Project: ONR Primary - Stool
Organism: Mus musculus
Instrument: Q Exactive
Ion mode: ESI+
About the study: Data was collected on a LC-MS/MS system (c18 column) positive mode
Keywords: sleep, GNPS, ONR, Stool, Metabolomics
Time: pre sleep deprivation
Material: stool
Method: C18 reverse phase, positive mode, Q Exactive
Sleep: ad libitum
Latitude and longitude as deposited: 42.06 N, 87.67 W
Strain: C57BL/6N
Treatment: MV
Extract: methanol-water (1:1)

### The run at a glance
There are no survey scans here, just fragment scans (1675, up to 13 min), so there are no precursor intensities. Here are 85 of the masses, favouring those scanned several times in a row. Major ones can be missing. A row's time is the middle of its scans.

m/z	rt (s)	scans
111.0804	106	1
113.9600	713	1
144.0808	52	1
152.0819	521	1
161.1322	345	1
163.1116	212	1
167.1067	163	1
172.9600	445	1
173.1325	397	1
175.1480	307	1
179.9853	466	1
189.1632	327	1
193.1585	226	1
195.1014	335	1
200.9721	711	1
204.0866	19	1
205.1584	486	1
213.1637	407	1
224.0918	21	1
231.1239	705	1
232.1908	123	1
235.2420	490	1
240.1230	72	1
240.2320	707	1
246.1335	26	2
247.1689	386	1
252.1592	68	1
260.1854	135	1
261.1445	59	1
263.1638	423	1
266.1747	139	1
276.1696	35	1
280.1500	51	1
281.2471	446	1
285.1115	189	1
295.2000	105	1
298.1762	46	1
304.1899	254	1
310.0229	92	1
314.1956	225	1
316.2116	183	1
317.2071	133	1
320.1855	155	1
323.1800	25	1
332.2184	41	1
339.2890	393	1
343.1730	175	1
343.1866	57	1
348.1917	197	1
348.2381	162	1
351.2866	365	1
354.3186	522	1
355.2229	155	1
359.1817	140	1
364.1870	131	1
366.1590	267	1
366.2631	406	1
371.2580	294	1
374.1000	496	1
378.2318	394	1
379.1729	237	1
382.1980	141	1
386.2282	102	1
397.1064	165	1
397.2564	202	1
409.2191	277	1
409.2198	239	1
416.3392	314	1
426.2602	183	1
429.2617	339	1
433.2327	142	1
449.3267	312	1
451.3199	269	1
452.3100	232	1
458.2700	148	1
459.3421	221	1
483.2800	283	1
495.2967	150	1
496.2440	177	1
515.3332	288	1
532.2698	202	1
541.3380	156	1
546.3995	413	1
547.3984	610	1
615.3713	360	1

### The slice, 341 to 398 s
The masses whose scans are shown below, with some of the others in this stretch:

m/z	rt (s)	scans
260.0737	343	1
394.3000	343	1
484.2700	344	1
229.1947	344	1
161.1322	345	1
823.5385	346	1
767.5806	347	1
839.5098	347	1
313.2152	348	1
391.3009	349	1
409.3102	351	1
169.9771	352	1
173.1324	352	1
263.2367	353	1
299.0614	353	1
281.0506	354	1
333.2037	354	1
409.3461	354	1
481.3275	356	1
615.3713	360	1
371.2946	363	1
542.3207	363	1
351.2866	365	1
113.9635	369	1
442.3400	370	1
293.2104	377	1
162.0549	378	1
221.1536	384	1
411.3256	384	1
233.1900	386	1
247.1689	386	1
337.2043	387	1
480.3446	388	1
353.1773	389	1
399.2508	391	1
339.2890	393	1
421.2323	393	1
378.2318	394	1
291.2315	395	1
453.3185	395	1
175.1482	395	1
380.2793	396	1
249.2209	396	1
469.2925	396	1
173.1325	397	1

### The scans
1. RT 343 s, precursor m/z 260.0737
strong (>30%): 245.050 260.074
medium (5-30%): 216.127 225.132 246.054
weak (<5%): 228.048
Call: C14H14NO2S+; most likely C14H13NO2S as [M+H]+. No structure assigned. This scan alone may not settle the call. Estimated probability 0.85.
Annotated peaks:
260.074 C14H14NO2S+ precursor
245.050 C13H11NO2S+•
228.048 C13H10NOS+ (CH4O lost)

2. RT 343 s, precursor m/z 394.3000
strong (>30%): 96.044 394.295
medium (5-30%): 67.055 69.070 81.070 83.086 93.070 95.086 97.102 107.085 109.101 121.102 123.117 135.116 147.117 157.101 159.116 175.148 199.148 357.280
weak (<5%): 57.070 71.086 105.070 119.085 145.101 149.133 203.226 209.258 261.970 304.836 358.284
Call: Small ions: 159.116 C12H15+, 157.101 C12H13+, 147.117 C11H15+, 135.116 C10H15+, 123.117 C9H15+, 121.102 C9H13+, 109.101 C8H13+, 107.085 C8H11+, 97.102 C7H13+, 96.044 C5H6NO+, 95.086 C7H11+, 93.070 C7H9+, 83.086 C6H11+, 81.070 C6H9+, 69.070 C5H9+, 67.055 C5H7+.

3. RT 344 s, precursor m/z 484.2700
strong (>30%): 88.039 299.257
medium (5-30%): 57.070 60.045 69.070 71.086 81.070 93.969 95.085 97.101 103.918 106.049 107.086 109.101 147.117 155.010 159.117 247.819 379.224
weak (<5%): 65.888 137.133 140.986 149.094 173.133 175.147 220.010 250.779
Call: Small ions: 159.117 C12H15+, 147.117 C11H15+, 109.101 C8H13+, 107.086 C8H11+, 106.049 C3H8NO3+, 97.101 C7H13+, 95.085 C7H11+, 88.039 C3H6NO2+, 81.070 C6H9+, 71.086 C5H11+, 69.070 C5H9+, 60.045 C2H6NO+, 57.070 C4H9+.

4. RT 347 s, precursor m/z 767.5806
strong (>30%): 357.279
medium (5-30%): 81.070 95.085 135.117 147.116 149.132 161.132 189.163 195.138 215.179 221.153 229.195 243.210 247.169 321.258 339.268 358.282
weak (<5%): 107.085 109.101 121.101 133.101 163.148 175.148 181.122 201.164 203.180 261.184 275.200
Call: [M+H]+ of C48H78O7; a weak lead is CC(CCC(=O)OC1CCC2(C)C(CCC3C2CC(O)C2(C)C(C(C)CCC(=O)O)CCC32)C1)C1CCC2C3CCC4CC(O)CCC4(C)C3CC(O)C12C or something close to it. Estimated probability 0.51.
Annotated peaks:
357.279 C24H37O2+
339.268 C24H35O+
321.258 C24H33+
275.200 C18H27O2+
261.184 C17H25O2+
247.169 C16H23O2+
243.210 C18H27+
229.195 C17H25+
221.153 C14H21O2+
215.179 C16H23+
195.138 C12H19O2+
189.163 C14H21+
175.148 C13H19+
161.132 C12H17+
149.132 C11H17+
147.116 C11H15+
135.117 C10H15+
121.101 C9H13+
109.101 C8H13+
107.085 C8H11+
95.085 C7H11+
81.070 C6H9+

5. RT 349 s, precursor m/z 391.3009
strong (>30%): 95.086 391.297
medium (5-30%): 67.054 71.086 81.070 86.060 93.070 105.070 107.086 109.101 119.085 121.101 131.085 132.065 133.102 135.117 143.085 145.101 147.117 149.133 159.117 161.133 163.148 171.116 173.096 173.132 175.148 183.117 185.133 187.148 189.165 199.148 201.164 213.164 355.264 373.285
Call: Ion formula probably C28H39O+. Another ion of the same compound would help confirm this. Estimated probability 0.61.
Annotated peaks:
391.297 C28H39O+ precursor
213.164 C16H21+ (C12H18O lost)
201.164 C15H21+ (C13H18O lost)
199.148 C15H19+ (C13H20O lost)
187.148 C14H19+
185.133 C14H17+
183.117 C14H15+
175.148 C13H19+
173.132 C13H17+
173.096 C12H13O+
171.116 C13H15+
163.148 C12H19+
161.133 C12H17+
159.117 C12H15+
149.133 C11H17+
147.117 C11H15+
145.101 C11H13+
143.085 C11H11+
135.117 C10H15+
133.102 C10H13+
131.085 C10H11+
121.101 C9H13+
119.085 C9H11+
109.101 C8H13+
107.086 C8H11+
105.070 C8H9+
95.086 C7H11+
93.070 C7H9+
81.070 C6H9+
71.086 C5H11+
67.054 C5H7+

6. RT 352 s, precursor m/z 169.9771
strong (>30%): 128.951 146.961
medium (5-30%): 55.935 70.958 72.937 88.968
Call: Likely inorganic or metal-containing ion. Estimated probability 0.80.

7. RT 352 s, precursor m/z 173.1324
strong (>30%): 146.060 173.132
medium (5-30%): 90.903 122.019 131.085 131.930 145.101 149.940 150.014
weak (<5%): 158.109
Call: Ion formula probably C13H17+. Some main peaks are unassigned, so the spectrum may be mixed.

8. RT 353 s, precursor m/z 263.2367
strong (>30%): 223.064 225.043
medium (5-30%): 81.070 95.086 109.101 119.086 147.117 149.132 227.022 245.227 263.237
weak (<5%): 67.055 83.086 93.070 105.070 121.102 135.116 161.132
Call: Ion formula C18H31O+; adduct and structure open. Some main peaks are unassigned, so the spectrum may be mixed.

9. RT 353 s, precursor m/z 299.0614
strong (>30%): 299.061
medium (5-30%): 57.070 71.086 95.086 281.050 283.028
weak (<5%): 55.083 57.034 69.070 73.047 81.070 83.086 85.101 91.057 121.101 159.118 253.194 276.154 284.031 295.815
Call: Precursor loses H2O to 281.050. Small ions: 95.086 C7H11+, 85.101 C6H13+, 83.086 C6H11+, 81.070 C6H9+, 71.086 C5H11+, 69.070 C5H9+, 57.070 C4H9+, 57.034 C3H5O+.

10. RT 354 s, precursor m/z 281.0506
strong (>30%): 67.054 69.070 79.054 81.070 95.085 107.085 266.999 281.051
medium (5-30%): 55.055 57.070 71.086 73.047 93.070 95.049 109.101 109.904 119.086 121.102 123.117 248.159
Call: Likely siloxane background ion. This scan alone may not settle the call. Estimated probability 0.93.

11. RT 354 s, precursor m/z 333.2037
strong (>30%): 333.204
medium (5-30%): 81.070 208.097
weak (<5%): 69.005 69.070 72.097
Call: Ion formula probably C18H30NaO4+. This scan alone may not settle the call.

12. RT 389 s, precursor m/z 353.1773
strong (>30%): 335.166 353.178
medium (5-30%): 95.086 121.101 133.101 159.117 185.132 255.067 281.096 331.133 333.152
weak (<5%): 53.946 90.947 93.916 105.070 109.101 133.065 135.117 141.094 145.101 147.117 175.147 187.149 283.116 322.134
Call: Ion formula C20H22FN4O+; adduct and structure open. This scan alone may not settle the call. Estimated probability 0.91.
Annotated peaks:
353.178 C20H22FN4O+ precursor
335.166 C20H20FN4+ (H2O lost)
322.134 C19H17FN3O+ (CH5N lost)
255.067 C13H8FN4O+ (C7H14 lost)
185.132 C14H17+ (C6H5FN4O lost)
175.147 C13H19+ (C7H3FN4O lost)
147.117 C11H15+
145.101 C11H13+
135.117 C10H15+
133.065 C9H9O+
121.101 C9H13+
109.101 C8H13+
105.070 C8H9+
95.086 C7H11+

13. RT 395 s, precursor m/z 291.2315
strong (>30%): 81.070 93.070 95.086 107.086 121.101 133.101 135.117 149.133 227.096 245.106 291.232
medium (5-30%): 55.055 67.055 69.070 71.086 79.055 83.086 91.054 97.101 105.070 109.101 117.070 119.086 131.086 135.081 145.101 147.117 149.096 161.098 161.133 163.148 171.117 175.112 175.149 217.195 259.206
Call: Ion formula C19H31O2+; adduct and structure open. Estimated probability 1.00. Likely class: Fatty Acyls.
Annotated peaks:
291.232 C19H31O2+ precursor
259.206 C18H27O+ (CH4O lost)
217.195 C16H25+ (C3H6O2 lost)
175.149 C13H19+ (C6H12O2 lost)
175.112 C12H15O+ (C7H16O lost)
163.148 C12H19+ (C7H12O2 lost)
161.133 C12H17+ (C7H14O2 lost)
149.133 C11H17+ (C8H14O2 lost)
149.096 C10H13O+ (C9H18O lost)
147.117 C11H15+ (C8H16O2 lost)
145.101 C11H13+ (C8H18O2 lost)
135.117 C10H15+ (C9H16O2 lost)
135.081 C9H11O+ (C10H20O lost)
133.101 C10H13+ (C9H18O2 lost)
131.086 C10H11+ (C9H20O2 lost)
121.101 C9H13+ (C10H18O2 lost)
119.086 C9H11+ (C10H20O2 lost)
117.070 C9H9+ (C10H22O2 lost)
109.101 C8H13+ (C11H18O2 lost)
107.086 C8H11+ (C11H20O2 lost)
105.070 C8H9+ (C11H22O2 lost)
97.101 C7H13+ (C12H18O2 lost)
95.086 C7H11+ (C12H20O2 lost)
93.070 C7H9+ (C12H22O2 lost)
91.054 C7H7+
83.086 C6H11+
81.070 C6H9+
79.055 C6H7+
71.086 C5H11+
69.070 C5H9+
67.055 C5H7+
55.055 C4H7+

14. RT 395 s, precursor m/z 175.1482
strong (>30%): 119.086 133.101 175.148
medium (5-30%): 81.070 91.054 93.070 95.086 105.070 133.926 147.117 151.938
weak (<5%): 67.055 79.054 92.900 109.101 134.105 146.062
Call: Ion formula C13H19+; adduct and structure open. Estimated probability 1.00.
Annotated peaks:
175.148 C13H19+ precursor
147.117 C11H15+ (C2H4 lost)
133.101 C10H13+ (C3H6 lost)
119.086 C9H11+ (C4H8 lost)
109.101 C8H13+ (C5H6 lost)
105.070 C8H9+ (C5H10 lost)
95.086 C7H11+ (C6H8 lost)
93.070 C7H9+ (C6H10 lost)
91.054 C7H7+ (C6H12 lost)
81.070 C6H9+ (C7H10 lost)
79.054 C6H7+ (C7H12 lost)
67.055 C5H7+ (C8H12 lost)

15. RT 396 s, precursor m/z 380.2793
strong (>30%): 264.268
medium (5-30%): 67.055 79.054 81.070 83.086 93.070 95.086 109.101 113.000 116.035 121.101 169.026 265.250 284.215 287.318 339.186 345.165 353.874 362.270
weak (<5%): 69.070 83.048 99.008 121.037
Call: Ion formula C22H38NO4+; adduct and structure open. Estimated probability 0.98.
Annotated peaks:
362.270 C22H36NO3+ (H2O lost)
264.268 C18H34N+ (C4H4O4 lost)
121.101 C9H13+
116.035 C4H6NO3+
109.101 C8H13+
99.008 C4H3O3+
95.086 C7H11+
93.070 C7H9+
83.086 C6H11+
83.048 C5H7O+
81.070 C6H9+
79.054 C6H7+
69.070 C5H9+
67.055 C5H7+

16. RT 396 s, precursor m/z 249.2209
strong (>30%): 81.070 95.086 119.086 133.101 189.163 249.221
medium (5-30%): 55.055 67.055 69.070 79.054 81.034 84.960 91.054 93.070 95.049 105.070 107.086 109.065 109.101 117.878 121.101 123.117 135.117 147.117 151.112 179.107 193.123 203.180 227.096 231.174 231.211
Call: Ion formula C17H29O+; adduct and structure open. Estimated probability 1.00.
Annotated peaks:
249.221 C17H29O+ precursor
231.211 C17H27+ (H2O lost)
203.180 C15H23+ (C2H6O lost)
189.163 C14H21+ (C3H8O lost)
151.112 C10H15O+ (C7H14 lost)
147.117 C11H15+ (C6H14O lost)
135.117 C10H15+ (C7H14O lost)
133.101 C10H13+ (C7H16O lost)
123.117 C9H15+ (C8H14O lost)
121.101 C9H13+ (C8H16O lost)
119.086 C9H11+ (C8H18O lost)
109.101 C8H13+ (C9H16O lost)
109.065 C7H9O+ (C10H20 lost)
107.086 C8H11+ (C9H18O lost)
105.070 C8H9+ (C9H20O lost)
95.086 C7H11+ (C10H18O lost)
95.049 C6H7O+ (C11H22 lost)
93.070 C7H9+ (C10H20O lost)
91.054 C7H7+ (C10H22O lost)
81.070 C6H9+ (C11H20O lost)
81.034 C5H5O+ (C12H24 lost)
79.054 C6H7+ (C11H22O lost)
69.070 C5H9+ (C12H20O lost)
67.055 C5H7+ (C12H22O lost)
55.055 C4H7+ (C13H22O lost)

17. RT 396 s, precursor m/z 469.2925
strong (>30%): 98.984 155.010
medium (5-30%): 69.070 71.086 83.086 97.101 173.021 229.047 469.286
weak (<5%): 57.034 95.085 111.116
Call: Lipid LPG O-16:1 (C22H45O8P, [M+H]+); chains and positions are not fixed. Estimated probability 0.93.
Annotated peaks:
229.047 C6H14O7P+
173.021 C3H10O6P+
155.010 C3H8O5P+
111.116 C8H15+
98.984 H4O4P+
97.101 C7H13+
95.085 C7H11+
83.086 C6H11+
71.086 C5H11+
69.070 C5H9+
57.034 C3H5O+

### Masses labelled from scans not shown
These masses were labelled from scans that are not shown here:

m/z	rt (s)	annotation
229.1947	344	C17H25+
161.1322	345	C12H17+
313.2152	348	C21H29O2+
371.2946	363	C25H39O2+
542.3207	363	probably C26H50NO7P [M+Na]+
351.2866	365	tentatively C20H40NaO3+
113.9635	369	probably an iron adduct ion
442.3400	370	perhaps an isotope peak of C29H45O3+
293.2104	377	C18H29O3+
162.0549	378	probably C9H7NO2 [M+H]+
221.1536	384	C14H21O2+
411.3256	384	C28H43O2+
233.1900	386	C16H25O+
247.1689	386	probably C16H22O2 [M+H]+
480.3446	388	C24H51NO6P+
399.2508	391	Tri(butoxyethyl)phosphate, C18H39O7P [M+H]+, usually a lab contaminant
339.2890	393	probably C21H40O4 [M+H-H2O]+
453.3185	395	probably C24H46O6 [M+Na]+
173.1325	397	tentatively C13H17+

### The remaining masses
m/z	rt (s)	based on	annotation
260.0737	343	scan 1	probably C14H13NO2S [M+H]+
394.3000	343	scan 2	unassigned
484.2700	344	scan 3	unassigned
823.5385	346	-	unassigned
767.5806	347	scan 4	tentatively CC(CCC(=O)OC1CCC2(C)C(CCC3C2CC(O)C2(C)C(C(C)CCC(=O)O)CCC32)C1)C1CCC2C3CCC4CC(O)CCC4(C)C3CC(O)C12C or an isomer, C48H78O7 [M+H]+
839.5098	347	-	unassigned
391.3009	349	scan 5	tentatively C28H39O+
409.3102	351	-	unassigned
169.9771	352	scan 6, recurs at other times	probably an inorganic or metal-containing ion (perhaps background, or a peak's tail)
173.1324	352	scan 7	tentatively C13H17+ (the spectrum may be mixed)
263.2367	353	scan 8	probably C18H31O+ (the spectrum may be mixed)
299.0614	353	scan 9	unassigned
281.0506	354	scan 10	probably a siloxane background ion
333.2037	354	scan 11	tentatively C18H30NaO4+
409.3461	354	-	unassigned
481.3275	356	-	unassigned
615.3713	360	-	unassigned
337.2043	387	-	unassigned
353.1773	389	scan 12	probably C20H22FN4O+
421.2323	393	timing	probably [M+Na]+ of the molecule that gives 399.2508 (Tri(butoxyethyl)phosphate), usually a lab contaminant
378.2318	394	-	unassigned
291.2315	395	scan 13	C19H31O2+
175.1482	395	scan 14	C13H19+
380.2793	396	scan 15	C22H38NO4+
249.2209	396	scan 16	C17H29O+
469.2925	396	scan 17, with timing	LPG O-16:1, C22H45O8P [M+H]+, though it may just be [M+K]+ of the molecule that gives 453.3185 (C24H46O6)

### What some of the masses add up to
- At 391 s, 2 masses probably come from one molecule, Tri(butoxyethyl)phosphate (C18H39O7P), usually a lab contaminant: 399.2508 [M+H]+ and 421.2323 [M+Na]+.